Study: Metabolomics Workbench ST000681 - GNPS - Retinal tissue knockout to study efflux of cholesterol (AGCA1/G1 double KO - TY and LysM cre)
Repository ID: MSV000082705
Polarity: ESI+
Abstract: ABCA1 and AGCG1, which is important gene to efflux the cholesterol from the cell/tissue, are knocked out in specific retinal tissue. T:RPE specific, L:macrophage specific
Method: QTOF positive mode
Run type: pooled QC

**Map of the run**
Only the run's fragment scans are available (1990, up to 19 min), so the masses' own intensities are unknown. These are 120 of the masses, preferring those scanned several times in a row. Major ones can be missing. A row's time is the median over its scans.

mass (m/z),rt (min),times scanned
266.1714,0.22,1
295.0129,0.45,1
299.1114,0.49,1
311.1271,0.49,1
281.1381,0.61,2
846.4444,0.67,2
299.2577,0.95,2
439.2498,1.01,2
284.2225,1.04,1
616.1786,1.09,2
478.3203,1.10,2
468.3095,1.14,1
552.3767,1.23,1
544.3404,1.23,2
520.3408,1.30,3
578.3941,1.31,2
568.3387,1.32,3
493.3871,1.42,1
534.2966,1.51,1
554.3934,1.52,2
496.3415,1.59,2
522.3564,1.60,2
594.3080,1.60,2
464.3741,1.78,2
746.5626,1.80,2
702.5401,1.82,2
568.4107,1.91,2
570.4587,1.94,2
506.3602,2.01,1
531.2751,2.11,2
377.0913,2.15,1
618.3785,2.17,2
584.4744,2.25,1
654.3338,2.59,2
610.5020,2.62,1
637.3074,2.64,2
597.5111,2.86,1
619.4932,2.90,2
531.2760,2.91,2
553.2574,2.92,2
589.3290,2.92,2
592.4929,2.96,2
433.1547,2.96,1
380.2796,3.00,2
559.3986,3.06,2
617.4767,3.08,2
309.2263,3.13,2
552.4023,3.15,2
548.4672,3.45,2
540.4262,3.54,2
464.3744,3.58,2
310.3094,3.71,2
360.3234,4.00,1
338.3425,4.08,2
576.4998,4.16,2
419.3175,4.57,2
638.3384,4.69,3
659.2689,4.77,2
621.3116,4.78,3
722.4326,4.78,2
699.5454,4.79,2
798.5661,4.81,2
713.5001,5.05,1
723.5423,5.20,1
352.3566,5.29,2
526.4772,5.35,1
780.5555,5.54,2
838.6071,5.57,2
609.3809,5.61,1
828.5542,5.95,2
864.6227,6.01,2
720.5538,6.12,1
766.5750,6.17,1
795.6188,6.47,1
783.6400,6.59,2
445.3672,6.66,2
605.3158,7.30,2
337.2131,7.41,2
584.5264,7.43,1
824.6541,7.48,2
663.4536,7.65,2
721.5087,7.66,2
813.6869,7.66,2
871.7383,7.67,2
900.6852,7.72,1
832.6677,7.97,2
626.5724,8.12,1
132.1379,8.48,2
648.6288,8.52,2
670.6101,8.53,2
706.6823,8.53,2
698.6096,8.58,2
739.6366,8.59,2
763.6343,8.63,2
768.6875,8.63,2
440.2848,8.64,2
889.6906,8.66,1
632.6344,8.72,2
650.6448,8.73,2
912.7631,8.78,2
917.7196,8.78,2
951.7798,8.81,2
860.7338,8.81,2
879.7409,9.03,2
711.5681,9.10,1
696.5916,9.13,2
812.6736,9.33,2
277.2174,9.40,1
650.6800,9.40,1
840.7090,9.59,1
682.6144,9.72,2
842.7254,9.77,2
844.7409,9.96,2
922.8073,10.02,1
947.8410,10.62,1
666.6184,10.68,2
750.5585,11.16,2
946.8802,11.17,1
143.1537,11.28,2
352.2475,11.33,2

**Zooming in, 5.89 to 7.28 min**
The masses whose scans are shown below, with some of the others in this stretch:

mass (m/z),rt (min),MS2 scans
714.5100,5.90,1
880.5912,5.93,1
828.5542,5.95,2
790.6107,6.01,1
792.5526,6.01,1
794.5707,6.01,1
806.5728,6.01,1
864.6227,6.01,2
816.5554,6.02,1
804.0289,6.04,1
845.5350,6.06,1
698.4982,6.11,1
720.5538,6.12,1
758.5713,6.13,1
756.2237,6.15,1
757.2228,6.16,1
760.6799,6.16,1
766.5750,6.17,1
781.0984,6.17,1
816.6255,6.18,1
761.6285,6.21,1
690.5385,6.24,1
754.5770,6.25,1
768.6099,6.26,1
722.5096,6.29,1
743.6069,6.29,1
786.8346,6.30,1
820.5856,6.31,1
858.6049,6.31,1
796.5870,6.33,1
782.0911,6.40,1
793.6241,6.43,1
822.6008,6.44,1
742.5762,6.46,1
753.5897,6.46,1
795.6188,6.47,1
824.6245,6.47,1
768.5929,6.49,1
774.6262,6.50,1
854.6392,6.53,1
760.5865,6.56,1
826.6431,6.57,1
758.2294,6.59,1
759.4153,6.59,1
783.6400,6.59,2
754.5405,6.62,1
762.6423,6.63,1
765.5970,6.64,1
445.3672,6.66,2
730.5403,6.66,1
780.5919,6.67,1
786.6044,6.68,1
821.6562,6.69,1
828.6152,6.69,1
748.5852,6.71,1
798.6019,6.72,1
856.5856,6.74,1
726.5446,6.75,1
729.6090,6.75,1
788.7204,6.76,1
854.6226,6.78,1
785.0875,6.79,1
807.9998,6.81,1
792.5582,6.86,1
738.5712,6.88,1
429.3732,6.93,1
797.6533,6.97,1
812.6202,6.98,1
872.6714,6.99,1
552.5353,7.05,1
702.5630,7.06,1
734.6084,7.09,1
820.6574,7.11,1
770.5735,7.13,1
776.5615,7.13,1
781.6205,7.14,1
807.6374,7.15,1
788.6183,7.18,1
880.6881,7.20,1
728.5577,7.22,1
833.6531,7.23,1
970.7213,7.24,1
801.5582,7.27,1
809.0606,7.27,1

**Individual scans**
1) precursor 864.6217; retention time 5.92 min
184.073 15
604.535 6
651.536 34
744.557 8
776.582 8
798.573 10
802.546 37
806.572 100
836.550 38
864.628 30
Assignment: Tentatively the lipid Hex2Cer 34:1;O2 (C46H87NO13, [M+H]+). What was isolated is the M+2 isotope of that ion.

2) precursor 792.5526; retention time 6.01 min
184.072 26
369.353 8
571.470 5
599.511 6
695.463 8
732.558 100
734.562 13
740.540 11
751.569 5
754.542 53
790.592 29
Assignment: Best ion formula, uncertain: C43H80NNaO8P+. This ion alone may not settle the call.

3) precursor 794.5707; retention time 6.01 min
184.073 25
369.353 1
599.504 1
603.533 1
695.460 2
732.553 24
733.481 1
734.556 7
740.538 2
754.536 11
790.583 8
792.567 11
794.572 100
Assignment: Ion formula C45H81NO8P+; adduct and structure open.

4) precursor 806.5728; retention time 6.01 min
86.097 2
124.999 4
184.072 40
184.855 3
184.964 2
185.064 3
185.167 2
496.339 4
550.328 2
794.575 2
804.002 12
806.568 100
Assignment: PC 38:6, C46H80NO8P, [M+H]+; phosphatidylcholine by its class-specific fragments.
Assigned peaks: 86.097 C5H12N+; 124.999 C2H6O4P+; 184.072 C5H15NO4P+; 550.328 C30H49NO6P+; 806.568 C46H81NO8P+ precursor

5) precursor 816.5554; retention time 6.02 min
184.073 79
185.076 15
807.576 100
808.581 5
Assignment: Ion formula C45H80NNaO8P+; adduct and structure open. This ion alone may not settle the call. Some main peaks are unassigned, so the spectrum may be mixed.

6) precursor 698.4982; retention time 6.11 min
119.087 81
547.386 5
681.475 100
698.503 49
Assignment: Best ion formula, uncertain: C42H68NO7+.
Ranked candidates for C42H64O7 [M+NH4]+: CCCCCCCCCCCCCCCCCC(=O)OCC(O)C1OC(c2ccc(C)c(C)c2)OC2COC(c3ccc(C)c(C)c3)OC21 (14%); something else (86%)
Assigned peaks: 681.475 C42H65O7+ (NH3 lost); 698.503 C42H68NO7+ precursor

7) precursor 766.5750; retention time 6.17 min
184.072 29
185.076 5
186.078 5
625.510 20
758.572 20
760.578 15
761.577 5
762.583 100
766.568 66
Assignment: Best ion formula, uncertain: C44H81NO7P+. Some main peaks are unassigned, so the spectrum may be mixed.

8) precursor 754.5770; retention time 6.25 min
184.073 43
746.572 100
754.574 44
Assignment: Best ion formula, uncertain: C43H81NO7P+. Some main peaks are unassigned, so the spectrum may be mixed.

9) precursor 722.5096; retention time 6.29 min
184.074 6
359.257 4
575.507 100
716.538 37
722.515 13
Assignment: Best ion formula, uncertain: C41H73NO7P+. This scan alone may not settle the call.
Assigned peaks: 184.074 C5H15NO4P+; 359.257 C23H35O3+; 575.507 C40H65NO+•; 722.515 C41H73NO7P+ precursor

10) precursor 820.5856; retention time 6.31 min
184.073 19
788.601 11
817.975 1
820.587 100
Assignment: Likely formula C47H82NO8P ([M+H]+, ion C47H83NO8P+). Likely class: Glycerophospholipids.
Assigned peaks: 184.073 C5H15NO4P+; 820.587 C47H83NO8P+ precursor

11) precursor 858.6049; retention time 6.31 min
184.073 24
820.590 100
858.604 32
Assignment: Best ion formula, uncertain: C50H85NO8P+. This scan alone may not settle the call.

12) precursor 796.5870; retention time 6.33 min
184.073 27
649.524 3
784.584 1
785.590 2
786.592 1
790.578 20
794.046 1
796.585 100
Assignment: Best ion formula, uncertain: C45H83NO8P+. Likely class: Glycerophospholipids.
Assigned peaks: 184.073 C5H15NO4P+; 796.585 C45H83NO8P+ precursor

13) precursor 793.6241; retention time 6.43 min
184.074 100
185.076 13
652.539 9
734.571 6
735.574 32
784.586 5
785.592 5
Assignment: Tentatively the lipid SM 41:5;O2 (C46H85N2O6P, [M+H]+).
Assigned peaks: 184.074 C5H15NO4P+; 652.539 C39H75NO4P+ (C7H11NO2 lost)

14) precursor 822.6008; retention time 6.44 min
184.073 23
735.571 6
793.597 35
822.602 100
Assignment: Best ion formula, uncertain: C47H85NO8P+.
Assigned peaks: 184.073 C5H15NO4P+; 793.597 C46H84NO7P+•; 822.602 C47H85NO8P+ precursor

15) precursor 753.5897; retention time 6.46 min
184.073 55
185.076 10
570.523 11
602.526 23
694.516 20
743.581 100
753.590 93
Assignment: Best ion formula, uncertain: C43H82N2O6P+.
Assigned peaks: 184.073 C5H15NO4P+; 570.523 C38H68NO2+ (C5H14NO4P lost); 694.516 C40H73NO6P+ (C3H9N lost); 753.590 C43H82N2O6P+ precursor

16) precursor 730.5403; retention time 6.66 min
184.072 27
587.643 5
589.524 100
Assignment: Ion formula C40H77NO8P+; adduct and structure open.

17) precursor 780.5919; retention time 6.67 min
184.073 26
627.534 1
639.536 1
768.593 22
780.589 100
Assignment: Best ion formula, uncertain: C45H83NO7P+. Likely class: Glycerophospholipids.
Assigned peaks: 184.073 C5H15NO4P+; 627.534 C41H71O4+ (C4H12NO3P lost); 639.536 C42H71O4+; 780.589 C45H83NO7P+ precursor

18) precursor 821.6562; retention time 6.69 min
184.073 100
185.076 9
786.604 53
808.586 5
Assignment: Likely formula C48H89N2O6P ([M+H]+, ion C48H90N2O6P+).
Assigned peaks: 184.073 C5H15NO4P+

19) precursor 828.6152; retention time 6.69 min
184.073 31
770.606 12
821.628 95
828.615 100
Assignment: Best ion formula, uncertain: C46H87NO9P+.

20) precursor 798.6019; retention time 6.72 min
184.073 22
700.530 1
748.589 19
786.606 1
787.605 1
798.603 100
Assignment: Best ion formula, uncertain: C45H85NO8P+. Likely class: Glycerophospholipids.
Assigned peaks: 184.073 C5H15NO4P+; 700.530 C39H75NO7P+ (C6H10O lost); 748.589 C41H83NO8P+ (C4H2 lost); 798.603 C45H85NO8P+ precursor

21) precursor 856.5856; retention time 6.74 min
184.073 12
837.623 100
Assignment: Best ion formula, uncertain: C48H84NNaO8P+. Some main peaks are unassigned, so the spectrum may be mixed.

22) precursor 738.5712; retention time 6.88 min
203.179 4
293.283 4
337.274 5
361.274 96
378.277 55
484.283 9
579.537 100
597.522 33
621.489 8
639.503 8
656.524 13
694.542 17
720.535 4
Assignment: Ranked ion formulas (unconfirmed): C46H76NO6+ 0.13.

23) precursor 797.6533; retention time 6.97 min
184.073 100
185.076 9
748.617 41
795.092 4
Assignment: Best ion formula, uncertain: C46H90N2O6P+. Likely class: Sphingolipids.
Assigned peaks: 184.073 C5H15NO4P+

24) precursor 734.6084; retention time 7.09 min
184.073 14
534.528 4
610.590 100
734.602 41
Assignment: Ranked ion formulas (unconfirmed): C41H85NO7P+ 0.51. The first would be C41H84NO7P as [M+H]+.

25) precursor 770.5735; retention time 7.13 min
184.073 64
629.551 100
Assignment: Best ion formula, uncertain: C43H81NO8P+. Likely class: Glycerophospholipids.
Assigned peaks: 184.073 C5H15NO4P+; 629.551 C41H73O4+ (C2H8NO4P lost)

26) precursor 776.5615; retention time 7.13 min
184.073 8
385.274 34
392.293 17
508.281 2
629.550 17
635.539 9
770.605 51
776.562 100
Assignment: Ion formula C45H79NO7P+; adduct and structure open.
Assigned peaks: 184.073 C5H15NO4P+; 385.274 C25H37O3+; 508.281 C27H43NO6P+; 629.550 C41H73O4+ (C4H6NO3P lost); 635.539 C43H71O3+ (C2H8NO4P lost); 776.562 C45H79NO7P+ precursor

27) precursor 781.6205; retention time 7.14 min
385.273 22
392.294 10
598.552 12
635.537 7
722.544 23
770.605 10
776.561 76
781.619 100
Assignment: Best ion formula, uncertain: C43H87N2NaO6P+.

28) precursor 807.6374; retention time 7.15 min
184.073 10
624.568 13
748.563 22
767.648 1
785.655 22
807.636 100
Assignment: Likely formula C45H89N2O6P ([M+Na]+, ion C45H89N2NaO6P+).
Assigned peaks: 748.563 C42H80NNaO6P+ (C3H9N lost); 807.636 C45H89N2NaO6P+ precursor

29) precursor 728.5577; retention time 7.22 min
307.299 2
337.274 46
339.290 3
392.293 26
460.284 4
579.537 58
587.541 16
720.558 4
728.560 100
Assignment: Tentatively the lipid PE O-36:3 (C41H78NO7P, [M+H]+).
Assigned peaks: 307.299 C21H39O+; 337.274 C21H37O3+; 339.290 C21H39O3+; 460.284 C23H43NO6P+; 587.541 C39H71O3+ (C2H8NO4P lost); 728.560 C41H79NO7P+ precursor

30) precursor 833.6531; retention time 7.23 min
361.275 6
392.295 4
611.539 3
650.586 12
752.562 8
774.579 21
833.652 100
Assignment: Tentatively the lipid SM 42:3;O2 (C47H91N2O6P, [M+Na]+).
Assigned peaks: 392.295 C27H38NO+; 774.579 C44H82NNaO6P+ (C3H9N lost); 833.652 C47H91N2NaO6P+ precursor

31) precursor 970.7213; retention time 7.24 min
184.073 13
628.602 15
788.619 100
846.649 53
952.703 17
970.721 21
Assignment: Likely the lipid Hex2Cer 42:3;O2 (C54H99NO13, [M+H]+).
Assigned peaks: 628.602 C42H78NO2+; 788.619 C44H86NO10+ (C10H14O3 lost); 952.703 C54H98NO12+ (H2O lost); 970.721 C54H100NO13+ precursor

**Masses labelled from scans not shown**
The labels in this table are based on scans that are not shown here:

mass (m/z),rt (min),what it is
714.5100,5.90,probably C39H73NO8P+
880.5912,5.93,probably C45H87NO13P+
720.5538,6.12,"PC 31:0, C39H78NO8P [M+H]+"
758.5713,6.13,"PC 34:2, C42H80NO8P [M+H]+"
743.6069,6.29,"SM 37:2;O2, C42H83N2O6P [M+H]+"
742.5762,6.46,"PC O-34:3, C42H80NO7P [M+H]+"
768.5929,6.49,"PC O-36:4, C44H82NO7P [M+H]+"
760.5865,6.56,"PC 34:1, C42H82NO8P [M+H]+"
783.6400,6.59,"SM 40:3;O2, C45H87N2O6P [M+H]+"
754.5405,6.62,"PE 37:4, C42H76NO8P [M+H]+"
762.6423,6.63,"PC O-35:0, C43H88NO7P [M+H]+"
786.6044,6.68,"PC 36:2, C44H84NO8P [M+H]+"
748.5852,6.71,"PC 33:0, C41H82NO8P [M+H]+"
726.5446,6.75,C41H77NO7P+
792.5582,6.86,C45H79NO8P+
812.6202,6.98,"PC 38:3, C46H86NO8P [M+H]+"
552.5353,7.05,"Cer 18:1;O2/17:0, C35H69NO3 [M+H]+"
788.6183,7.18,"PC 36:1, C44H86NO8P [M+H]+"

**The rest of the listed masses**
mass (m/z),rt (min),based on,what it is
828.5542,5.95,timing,probably [M+Na]+ of the molecule that gives 806.5728 (PC 38:6)
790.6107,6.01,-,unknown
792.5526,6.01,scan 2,tentatively C43H80NNaO8P+
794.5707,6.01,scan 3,probably C45H81NO8P+
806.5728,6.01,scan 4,"PC 38:6, C46H80NO8P [M+H]+"
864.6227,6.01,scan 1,perhaps an isotope peak of C46H88NO13+
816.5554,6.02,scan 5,probably C45H80NNaO8P+ (the spectrum may be mixed)
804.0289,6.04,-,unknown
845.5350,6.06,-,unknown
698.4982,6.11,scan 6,tentatively C42H68NO7+
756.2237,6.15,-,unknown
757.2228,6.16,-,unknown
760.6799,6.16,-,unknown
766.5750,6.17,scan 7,tentatively C44H81NO7P+ (the spectrum may be mixed)
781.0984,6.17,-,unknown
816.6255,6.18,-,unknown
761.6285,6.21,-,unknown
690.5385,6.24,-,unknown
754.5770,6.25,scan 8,tentatively C43H81NO7P+ (the spectrum may be mixed)
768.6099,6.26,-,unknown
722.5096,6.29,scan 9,tentatively C41H73NO7P+
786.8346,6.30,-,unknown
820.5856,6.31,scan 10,probably C47H82NO8P [M+H]+
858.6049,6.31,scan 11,tentatively C50H85NO8P+
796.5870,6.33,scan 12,tentatively C45H83NO8P+
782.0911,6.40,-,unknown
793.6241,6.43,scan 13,"tentatively SM 41:5;O2, C46H85N2O6P [M+H]+"
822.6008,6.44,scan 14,tentatively C47H85NO8P+
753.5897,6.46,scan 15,tentatively C43H82N2O6P+
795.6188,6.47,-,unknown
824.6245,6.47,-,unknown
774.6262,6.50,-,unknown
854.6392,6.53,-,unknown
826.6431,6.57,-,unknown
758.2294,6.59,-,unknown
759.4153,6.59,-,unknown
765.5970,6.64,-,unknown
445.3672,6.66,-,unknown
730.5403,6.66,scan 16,probably C40H77NO8P+
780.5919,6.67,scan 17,tentatively C45H83NO7P+
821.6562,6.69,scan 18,probably C48H89N2O6P [M+H]+
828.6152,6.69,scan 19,tentatively C46H87NO9P+
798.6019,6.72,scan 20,tentatively C45H85NO8P+
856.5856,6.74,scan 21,tentatively C48H84NNaO8P+ (the spectrum may be mixed)
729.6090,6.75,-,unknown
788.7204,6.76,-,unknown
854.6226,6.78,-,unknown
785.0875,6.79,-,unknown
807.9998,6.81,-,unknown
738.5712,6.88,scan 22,unknown
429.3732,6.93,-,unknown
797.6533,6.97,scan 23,tentatively C46H90N2O6P+
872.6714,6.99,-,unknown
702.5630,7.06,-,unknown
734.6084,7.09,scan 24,unknown
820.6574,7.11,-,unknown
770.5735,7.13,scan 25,tentatively C43H81NO8P+
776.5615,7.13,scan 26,C45H79NO7P+
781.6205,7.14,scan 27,tentatively C43H87N2NaO6P+
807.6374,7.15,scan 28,probably C45H89N2O6P [M+Na]+
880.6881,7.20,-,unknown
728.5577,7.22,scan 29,"tentatively PE O-36:3, C41H78NO7P [M+H]+"
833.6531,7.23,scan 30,"tentatively SM 42:3;O2, C47H91N2O6P [M+Na]+"
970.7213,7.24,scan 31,"likely Hex2Cer 42:3;O2, C54H99NO13 [M+H]+"
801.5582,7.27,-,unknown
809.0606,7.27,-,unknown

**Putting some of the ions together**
- At 6.01 min, 2 masses probably come from one molecule, PC 38:6 (C46H80NO8P): 806.5728 [M+H]+ and 828.5542 [M+Na]+.